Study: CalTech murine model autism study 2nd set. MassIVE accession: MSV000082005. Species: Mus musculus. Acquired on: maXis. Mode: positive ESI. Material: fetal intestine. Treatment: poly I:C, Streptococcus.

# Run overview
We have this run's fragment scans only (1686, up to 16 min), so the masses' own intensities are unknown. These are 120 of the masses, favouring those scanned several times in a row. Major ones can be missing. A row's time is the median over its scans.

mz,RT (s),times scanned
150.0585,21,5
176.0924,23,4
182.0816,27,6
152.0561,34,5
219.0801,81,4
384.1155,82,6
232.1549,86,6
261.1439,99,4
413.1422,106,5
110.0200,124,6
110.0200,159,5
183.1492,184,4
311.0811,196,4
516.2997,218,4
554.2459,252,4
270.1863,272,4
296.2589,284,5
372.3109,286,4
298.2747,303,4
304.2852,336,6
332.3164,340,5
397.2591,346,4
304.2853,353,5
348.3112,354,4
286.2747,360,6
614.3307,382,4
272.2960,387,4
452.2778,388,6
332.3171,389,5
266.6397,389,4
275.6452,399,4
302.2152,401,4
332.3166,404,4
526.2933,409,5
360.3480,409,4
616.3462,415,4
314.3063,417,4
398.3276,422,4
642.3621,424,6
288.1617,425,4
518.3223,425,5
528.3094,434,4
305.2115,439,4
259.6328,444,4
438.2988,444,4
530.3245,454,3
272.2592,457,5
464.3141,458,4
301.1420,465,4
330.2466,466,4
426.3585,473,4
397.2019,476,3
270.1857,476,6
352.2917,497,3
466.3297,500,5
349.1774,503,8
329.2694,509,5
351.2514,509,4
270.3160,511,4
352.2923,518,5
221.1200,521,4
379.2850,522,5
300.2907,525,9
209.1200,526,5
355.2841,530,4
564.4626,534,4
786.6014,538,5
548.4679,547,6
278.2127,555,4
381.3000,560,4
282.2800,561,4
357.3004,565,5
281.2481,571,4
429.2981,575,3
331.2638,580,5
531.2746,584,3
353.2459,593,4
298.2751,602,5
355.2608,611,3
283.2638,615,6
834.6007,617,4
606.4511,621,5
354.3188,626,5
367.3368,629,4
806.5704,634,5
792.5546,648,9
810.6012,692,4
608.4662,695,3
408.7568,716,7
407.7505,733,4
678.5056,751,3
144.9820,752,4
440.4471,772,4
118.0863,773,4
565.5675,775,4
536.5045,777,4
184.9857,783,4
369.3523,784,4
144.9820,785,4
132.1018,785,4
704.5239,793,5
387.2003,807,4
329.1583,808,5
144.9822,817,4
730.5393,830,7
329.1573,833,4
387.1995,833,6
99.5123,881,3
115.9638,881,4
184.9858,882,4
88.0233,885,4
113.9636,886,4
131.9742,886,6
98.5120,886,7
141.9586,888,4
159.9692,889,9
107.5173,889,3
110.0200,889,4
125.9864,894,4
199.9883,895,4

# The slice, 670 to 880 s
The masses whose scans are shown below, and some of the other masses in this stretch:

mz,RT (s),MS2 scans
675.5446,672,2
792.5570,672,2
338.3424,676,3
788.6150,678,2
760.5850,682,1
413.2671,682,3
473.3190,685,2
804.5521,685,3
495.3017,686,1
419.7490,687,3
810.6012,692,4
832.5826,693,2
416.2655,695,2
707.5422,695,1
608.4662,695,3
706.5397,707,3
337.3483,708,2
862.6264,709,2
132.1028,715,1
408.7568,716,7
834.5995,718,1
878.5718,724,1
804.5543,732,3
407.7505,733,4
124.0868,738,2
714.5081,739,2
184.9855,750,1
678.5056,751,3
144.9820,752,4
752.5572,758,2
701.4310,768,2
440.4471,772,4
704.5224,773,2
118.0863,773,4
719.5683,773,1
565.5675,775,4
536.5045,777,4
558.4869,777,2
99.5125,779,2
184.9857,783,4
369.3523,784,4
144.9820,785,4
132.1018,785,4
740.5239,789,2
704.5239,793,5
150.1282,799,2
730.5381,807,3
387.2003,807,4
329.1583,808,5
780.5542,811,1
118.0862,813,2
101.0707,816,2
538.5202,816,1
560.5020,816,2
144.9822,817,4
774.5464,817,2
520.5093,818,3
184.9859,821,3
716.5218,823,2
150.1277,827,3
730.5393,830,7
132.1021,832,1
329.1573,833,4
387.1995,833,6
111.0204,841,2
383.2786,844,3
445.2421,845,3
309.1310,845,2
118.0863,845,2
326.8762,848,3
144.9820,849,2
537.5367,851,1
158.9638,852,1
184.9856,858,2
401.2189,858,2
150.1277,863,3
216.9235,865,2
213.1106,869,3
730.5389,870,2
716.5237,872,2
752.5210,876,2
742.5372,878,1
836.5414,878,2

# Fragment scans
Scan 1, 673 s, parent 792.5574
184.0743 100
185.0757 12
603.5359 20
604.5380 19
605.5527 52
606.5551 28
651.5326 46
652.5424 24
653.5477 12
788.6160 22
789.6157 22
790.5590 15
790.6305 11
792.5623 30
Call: Ion formula probably C45H79NO8P+. Likely class: Glycerophospholipids. A better scan would help confirm this.
Assigned peaks:
  792.5623 C45H79NO8P+ precursor
  652.5424 C39H75NO4P+
  603.5359 C39H71O4+
  184.0743 C5H15NO4P+

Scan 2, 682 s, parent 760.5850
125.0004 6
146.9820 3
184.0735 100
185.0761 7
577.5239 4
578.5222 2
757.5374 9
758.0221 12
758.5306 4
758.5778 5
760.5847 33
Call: A weak lead: PC 34:1, C42H82NO8P, [M+H]+. A better scan would help confirm this.
Assigned peaks:
  760.5847 C42H83NO8P+ precursor
  184.0735 C5H15NO4P+
  125.0004 C2H6O4P+

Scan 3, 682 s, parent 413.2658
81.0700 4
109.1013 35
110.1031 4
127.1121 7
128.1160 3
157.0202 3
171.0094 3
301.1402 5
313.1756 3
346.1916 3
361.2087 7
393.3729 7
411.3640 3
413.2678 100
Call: Ion formula probably C24H38NaO4+. A better scan would help confirm this.
Assigned peaks:
  413.2678 C24H38NaO4+ precursor
  301.1402 C16H22NaO4+
  127.1121 C8H15O+
  109.1013 C8H13+
  81.0700 C6H9+

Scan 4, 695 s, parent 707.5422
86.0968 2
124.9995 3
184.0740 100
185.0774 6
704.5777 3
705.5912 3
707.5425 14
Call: [M+H]+ of PC 30:0, C38H76NO8P. What was isolated is the M+1 isotope of that ion.

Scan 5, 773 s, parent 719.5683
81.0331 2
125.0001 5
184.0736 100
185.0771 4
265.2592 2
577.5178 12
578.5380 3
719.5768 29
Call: Ion C39H80N2O7P+, likely [M+H]+ of C39H79N2O7P; structure open.
Assigned peaks:
  719.5768 C39H80N2O7P+ precursor
  577.5178 C37H69O4+
  184.0736 C5H15NO4P+
  125.0001 C2H6O4P+

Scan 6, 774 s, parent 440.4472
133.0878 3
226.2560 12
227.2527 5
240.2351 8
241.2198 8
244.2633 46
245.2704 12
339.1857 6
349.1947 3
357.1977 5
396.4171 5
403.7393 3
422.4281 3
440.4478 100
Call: Ion formula probably C28H58NO2+.

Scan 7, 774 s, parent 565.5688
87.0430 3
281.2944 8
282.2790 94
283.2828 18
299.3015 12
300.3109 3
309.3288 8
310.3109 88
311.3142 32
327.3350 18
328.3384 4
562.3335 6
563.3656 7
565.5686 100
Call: [M+H]+ of C36H72N2O2; probably N-[2-(hexadecanoylamino)ethyl]octadecanamide, CCCCCCCCCCCCCCCCCC(=O)NCCNC(=O)CCCCCCCCCCCCCCC or a near isomer. Likely class: Fatty Acyls. A better scan would help confirm this.
Assigned peaks:
  565.5686 C36H73N2O2+ precursor
  310.3109 C20H40NO+
  282.2790 C18H36NO+
  281.2944 C18H37N2+

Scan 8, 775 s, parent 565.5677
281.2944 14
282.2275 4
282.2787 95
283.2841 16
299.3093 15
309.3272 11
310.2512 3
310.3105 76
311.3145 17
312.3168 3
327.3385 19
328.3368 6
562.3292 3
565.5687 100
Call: [M+H]+ of C36H72N2O2; probably N-[2-(hexadecanoylamino)ethyl]octadecanamide, CCCCCCCCCCCCCCCCCC(=O)NCCNC(=O)CCCCCCCCCCCCCCC or a near isomer. Likely class: Fatty Acyls. A better scan would help confirm this.
Assigned peaks:
  565.5687 C36H73N2O2+ precursor
  310.3105 C20H40NO+
  309.3272 C20H41N2+
  282.2787 C18H36NO+
  281.2944 C18H37N2+

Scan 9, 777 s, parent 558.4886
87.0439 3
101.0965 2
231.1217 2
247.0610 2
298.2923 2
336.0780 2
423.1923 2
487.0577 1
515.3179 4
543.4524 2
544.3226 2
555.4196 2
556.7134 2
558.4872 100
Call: Composition C34H65NNaO3+; not identified further. Another ion of the same compound would help confirm this.

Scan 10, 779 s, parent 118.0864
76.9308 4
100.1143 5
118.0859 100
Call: Composition C5H12NO2+; not identified further. A better scan would help confirm this.

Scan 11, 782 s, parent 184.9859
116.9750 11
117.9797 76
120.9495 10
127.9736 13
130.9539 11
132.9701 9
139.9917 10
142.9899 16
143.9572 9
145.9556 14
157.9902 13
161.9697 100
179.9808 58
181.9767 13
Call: Likely inorganic or metal-containing ion.

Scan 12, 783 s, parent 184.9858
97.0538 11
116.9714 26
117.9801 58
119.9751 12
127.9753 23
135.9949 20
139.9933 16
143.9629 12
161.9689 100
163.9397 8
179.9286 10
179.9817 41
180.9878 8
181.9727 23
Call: Likely inorganic or metal-containing ion.

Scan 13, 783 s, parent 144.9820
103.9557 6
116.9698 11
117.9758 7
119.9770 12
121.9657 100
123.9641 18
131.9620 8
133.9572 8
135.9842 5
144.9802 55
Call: Likely inorganic or metal-containing ion.

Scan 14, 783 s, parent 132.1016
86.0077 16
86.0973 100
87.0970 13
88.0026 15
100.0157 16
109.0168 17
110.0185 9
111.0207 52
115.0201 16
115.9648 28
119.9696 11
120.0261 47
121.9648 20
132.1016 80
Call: Composition C6H14NO2+; not identified further. A better scan would help confirm this. Some main peaks are unassigned, so the spectrum may be mixed.

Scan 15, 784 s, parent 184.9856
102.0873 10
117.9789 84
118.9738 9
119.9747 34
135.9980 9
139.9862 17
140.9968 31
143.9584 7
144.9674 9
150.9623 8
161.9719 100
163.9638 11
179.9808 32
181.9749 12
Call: Likely inorganic or metal-containing ion.

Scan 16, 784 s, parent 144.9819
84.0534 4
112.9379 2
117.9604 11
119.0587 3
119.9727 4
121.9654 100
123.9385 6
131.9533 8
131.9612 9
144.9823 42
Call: Likely inorganic or metal-containing ion.

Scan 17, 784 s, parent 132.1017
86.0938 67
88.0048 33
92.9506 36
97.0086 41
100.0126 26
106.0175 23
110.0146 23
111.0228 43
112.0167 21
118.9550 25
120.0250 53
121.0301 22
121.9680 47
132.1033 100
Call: Composition C6H14NO2+; not identified further. A better scan would help confirm this. Some main peaks are unassigned, so the spectrum may be mixed.

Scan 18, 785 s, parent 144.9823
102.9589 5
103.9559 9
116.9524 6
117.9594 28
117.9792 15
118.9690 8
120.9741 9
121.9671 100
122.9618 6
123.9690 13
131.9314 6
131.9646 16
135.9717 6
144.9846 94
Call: Likely inorganic or metal-containing ion.

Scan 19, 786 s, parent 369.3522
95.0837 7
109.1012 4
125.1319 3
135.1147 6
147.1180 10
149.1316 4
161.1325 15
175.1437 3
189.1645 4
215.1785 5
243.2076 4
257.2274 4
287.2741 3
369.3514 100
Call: [M+H-H2O]+ of C27H46O; a weak lead is Cholesterol, CC(C)CCCC(C)C1CCC2C3CC=C4CC(O)CCC4(C)C3CCC12C or something close to it. Likely class: Steroids and steroid derivatives.
Ranked candidates for C27H46O [M+H-H2O]+:
  Cholesterol, CC(C)CCCC(C)C1CCC2C3CC=C4CC(O)CCC4(C)C3CCC12C 28%
  CC(C)CCCC(C)C1CCC2C3CC(O)C45CC4CCC5(C)C3CCC12C 6%
  CC(C)CCCC(C)C1CCC2C3C(O)CC4=CCCCC4(C)C3CCC12C 4%
  5alpha-cholest-7-en-3beta-ol, CC(C)CCCC(C)C1CCC2C3=CCC4CC(O)CCC4(C)C3CCC21C 3%
  CC(C)CCCC(C)C1CCC2C3CC=C4CCCC(O)C4(C)C3CCC12C 3%
  something else 56%
Assigned peaks:
  369.3514 C27H45+ precursor
  287.2741 C21H35+ loss of C6H10
  215.1785 C16H23+
  189.1645 C14H21+
  161.1325 C12H17+
  149.1316 C11H17+
  125.1319 C9H17+
  109.1012 C8H13+

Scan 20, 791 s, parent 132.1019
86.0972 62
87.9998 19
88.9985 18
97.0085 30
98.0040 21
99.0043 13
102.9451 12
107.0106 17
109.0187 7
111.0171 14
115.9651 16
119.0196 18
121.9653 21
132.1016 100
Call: Ion C6H14NO2+, likely [M+H]+ of C6H13NO2; structure open. Some main peaks are unassigned, so the spectrum may be mixed.

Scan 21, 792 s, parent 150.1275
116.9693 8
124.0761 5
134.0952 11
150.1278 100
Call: Ion formula probably C10H16N+. A better scan would help confirm this.

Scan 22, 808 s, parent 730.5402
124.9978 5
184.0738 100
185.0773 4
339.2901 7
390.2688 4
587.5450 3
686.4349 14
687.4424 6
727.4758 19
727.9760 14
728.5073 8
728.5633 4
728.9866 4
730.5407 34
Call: Ion C40H77NO8P+, likely [M+H]+ of C40H76NO8P; structure open. Likely class: Glycerophospholipids. A better scan would help confirm this.
Assigned peaks:
  730.5407 C40H77NO8P+ precursor
  339.2901 C21H39O3+
  184.0738 C5H15NO4P+

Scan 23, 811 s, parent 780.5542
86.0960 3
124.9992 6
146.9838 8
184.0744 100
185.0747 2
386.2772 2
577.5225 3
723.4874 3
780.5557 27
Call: Composition C44H79NO8P+; not identified further. A better scan would help confirm this.

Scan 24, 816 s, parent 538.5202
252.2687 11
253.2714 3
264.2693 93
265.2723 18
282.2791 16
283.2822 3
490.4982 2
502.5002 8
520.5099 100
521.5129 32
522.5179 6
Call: [M+H]+ of Cer 18:1;O2/16:0, C34H67NO3 (rule-based lipid annotation).
Assigned peaks:
  520.5099 C34H66NO2+ loss of H2O
  282.2791 C18H36NO+
  264.2693 C18H34N+
  252.2687 C17H34N+

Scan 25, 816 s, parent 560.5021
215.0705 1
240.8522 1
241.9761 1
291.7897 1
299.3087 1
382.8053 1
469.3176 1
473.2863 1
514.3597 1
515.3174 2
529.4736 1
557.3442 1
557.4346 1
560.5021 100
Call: Appears at about the same time as scan 24, and the two masses fit one molecule, C34H67NO3, as [M+H]+ there and [M+Na]+ here. That would make the ion C34H67NNaO3+.

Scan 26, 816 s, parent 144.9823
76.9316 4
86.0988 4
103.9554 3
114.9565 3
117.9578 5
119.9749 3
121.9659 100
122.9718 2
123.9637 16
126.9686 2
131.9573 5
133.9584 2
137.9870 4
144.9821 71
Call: Likely inorganic or metal-containing ion.

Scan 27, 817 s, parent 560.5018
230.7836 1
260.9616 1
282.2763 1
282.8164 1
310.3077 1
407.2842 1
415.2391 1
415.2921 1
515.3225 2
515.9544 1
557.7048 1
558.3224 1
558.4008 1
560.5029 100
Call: Comes out with scan 24, and together they fit one molecule, C34H67NO3, as [M+H]+ there and [M+Na]+ here. So this ion is probably C34H67NNaO3+.

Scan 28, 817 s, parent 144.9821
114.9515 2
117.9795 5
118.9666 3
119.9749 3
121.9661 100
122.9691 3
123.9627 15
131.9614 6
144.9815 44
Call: Likely inorganic or metal-containing ion.

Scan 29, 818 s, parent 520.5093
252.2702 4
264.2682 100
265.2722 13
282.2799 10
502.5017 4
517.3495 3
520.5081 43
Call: Elutes with scan 24, and the two masses fit one molecule, C34H67NO3, as [M+H]+ there and [M+H-H2O]+ here. So this ion is probably C34H66NO2+.
Assigned peaks:
  520.5081 C34H66NO2+ precursor
  282.2799 C18H36NO+
  264.2682 C18H34N+

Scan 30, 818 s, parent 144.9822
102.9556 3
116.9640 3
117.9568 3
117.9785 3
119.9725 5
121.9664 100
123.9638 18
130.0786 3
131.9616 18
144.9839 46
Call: Likely inorganic or metal-containing ion.

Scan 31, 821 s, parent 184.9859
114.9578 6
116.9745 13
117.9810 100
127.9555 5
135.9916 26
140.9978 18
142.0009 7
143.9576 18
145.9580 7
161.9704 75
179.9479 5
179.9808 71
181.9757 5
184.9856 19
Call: Likely inorganic or metal-containing ion.

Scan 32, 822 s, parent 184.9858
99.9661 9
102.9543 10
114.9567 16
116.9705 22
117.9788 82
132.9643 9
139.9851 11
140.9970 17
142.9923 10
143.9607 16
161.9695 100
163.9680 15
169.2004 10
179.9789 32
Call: Likely inorganic or metal-containing ion.

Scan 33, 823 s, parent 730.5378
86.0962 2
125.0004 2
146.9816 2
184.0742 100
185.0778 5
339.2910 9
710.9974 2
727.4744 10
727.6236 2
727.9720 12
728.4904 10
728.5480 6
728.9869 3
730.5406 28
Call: Ion C40H77NO8P+, likely [M+H]+ of C40H76NO8P; structure open. Likely class: Glycerophospholipids. A better scan would help confirm this.
Assigned peaks:
  730.5406 C40H77NO8P+ precursor
  184.0742 C5H15NO4P+

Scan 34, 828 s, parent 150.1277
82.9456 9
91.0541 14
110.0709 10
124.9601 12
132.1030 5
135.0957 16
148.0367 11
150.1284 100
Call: Ion formula probably C10H16N+.

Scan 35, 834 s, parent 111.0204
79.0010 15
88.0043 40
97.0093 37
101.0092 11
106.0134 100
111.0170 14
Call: Composition C2H8O3P+; not identified further. A better scan would help confirm this. Some main peaks are unassigned, so the spectrum may be mixed.

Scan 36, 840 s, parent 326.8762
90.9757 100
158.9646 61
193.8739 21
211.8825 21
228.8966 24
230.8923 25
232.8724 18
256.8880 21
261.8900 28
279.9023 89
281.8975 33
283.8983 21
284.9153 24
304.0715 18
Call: Likely inorganic or metal-containing ion.

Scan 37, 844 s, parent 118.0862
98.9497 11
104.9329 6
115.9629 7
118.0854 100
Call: Ion formula probably C5H12NO2+.

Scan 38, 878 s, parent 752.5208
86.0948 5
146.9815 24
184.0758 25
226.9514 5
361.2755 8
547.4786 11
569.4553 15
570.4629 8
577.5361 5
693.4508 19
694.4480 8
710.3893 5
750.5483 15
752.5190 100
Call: Ion formula probably C40H76NNaO8P+. Likely class: Glycerophospholipids.
Assigned peaks:
  752.5190 C40H76NNaO8P+ precursor
  361.2755 C26H35N+•
  184.0758 C12H10NO+
  146.9815 C2H5NaO4P+

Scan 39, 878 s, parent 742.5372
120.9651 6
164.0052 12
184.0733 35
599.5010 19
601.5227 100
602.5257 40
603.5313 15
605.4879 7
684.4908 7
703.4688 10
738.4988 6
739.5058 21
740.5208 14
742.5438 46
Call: Ion formula probably C41H77NO8P+.

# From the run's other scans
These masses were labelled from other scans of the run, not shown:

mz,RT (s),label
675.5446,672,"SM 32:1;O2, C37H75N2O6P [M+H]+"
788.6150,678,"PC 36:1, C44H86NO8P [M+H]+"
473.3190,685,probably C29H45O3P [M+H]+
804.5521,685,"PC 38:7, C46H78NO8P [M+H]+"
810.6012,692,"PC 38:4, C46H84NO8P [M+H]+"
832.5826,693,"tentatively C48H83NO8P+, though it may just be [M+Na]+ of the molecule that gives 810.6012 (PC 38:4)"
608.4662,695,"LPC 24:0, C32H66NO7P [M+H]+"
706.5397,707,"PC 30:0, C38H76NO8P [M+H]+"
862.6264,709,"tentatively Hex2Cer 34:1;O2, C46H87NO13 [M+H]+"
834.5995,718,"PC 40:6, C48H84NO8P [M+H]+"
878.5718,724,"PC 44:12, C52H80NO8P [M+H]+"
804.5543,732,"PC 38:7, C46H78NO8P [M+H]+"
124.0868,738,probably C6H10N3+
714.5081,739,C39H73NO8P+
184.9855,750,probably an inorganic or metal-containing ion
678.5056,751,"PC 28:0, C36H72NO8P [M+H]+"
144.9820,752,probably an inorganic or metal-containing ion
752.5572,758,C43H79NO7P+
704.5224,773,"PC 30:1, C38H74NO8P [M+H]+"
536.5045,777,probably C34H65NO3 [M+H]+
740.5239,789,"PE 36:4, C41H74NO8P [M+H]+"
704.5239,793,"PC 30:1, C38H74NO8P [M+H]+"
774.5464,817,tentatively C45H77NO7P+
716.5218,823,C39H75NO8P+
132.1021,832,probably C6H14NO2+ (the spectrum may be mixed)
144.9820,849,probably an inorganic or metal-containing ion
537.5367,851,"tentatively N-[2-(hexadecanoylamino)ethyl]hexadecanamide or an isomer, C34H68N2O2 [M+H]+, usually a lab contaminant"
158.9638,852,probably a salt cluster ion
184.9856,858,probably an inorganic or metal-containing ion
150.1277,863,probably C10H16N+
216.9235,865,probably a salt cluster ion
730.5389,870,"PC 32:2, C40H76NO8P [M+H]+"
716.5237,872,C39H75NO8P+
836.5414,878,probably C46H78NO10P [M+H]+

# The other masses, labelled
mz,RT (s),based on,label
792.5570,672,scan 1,tentatively C45H79NO8P+
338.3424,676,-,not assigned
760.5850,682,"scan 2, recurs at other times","tentatively PC 34:1, C42H82NO8P [M+H]+ (perhaps background, or a peak's tail)"
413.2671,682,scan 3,tentatively C24H38NaO4+
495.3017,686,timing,probably [M+Na]+ of the molecule that gives 473.3190 (C29H45O3P)
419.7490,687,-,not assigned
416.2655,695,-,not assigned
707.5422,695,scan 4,perhaps an isotope peak of C38H77NO8P+
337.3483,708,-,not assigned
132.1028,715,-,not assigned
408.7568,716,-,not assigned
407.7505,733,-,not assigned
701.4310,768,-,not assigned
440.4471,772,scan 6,tentatively C28H58NO2+
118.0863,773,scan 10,probably C5H12NO2+
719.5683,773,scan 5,probably C39H79N2O7P [M+H]+
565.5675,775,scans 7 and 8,"likely N-[2-(hexadecanoylamino)ethyl]octadecanamide or an isomer, C36H72N2O2 [M+H]+, usually a lab contaminant"
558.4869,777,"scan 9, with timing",probably [M+Na]+ of the molecule that gives 536.5045 (C34H65NO3)
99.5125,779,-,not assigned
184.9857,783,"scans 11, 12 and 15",probably an inorganic or metal-containing ion
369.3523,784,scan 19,"tentatively Cholesterol or an isomer, C27H46O [M+H-H2O]+"
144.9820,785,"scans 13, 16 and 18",probably an inorganic or metal-containing ion
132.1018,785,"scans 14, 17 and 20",probably C6H13NO2 [M+H]+ (the spectrum may be mixed)
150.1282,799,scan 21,tentatively C10H16N+
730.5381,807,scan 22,probably C40H76NO8P [M+H]+
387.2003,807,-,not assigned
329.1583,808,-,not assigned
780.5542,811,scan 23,probably C44H79NO8P+
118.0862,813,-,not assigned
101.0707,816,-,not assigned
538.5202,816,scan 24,"Cer 18:1;O2/16:0, C34H67NO3 [M+H]+"
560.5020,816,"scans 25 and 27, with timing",probably [M+Na]+ of the molecule that gives 538.5202 (Cer 18:1;O2/16:0)
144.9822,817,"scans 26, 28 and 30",probably an inorganic or metal-containing ion
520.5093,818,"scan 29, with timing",probably [M+H-H2O]+ of the molecule that gives 538.5202 (Cer 18:1;O2/16:0)
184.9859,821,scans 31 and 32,probably an inorganic or metal-containing ion
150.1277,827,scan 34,tentatively C10H16N+
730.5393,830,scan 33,probably C40H76NO8P [M+H]+
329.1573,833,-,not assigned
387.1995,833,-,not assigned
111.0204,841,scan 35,probably C2H8O3P+ (the spectrum may be mixed)
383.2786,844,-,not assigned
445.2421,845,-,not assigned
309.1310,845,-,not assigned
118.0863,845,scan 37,tentatively C5H12NO2+
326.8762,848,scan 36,probably an inorganic or metal-containing ion
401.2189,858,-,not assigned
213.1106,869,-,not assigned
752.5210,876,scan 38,tentatively C40H76NNaO8P+
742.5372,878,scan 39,tentatively C41H77NO8P+

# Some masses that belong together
- At 685 s, 2 masses probably come from one molecule, C29H45O3P: 473.3190 [M+H]+ and 495.3017 [M+Na]+.
- At 777 s, 2 masses probably come from one molecule, C34H65NO3: 536.5045 [M+H]+ and 558.4869 [M+Na]+.
- At 816 s, 3 masses probably come from one molecule, Cer 18:1;O2/16:0 (C34H67NO3): 538.5202 [M+H]+, 560.5020 [M+Na]+ and 520.5093 [M+H-H2O]+.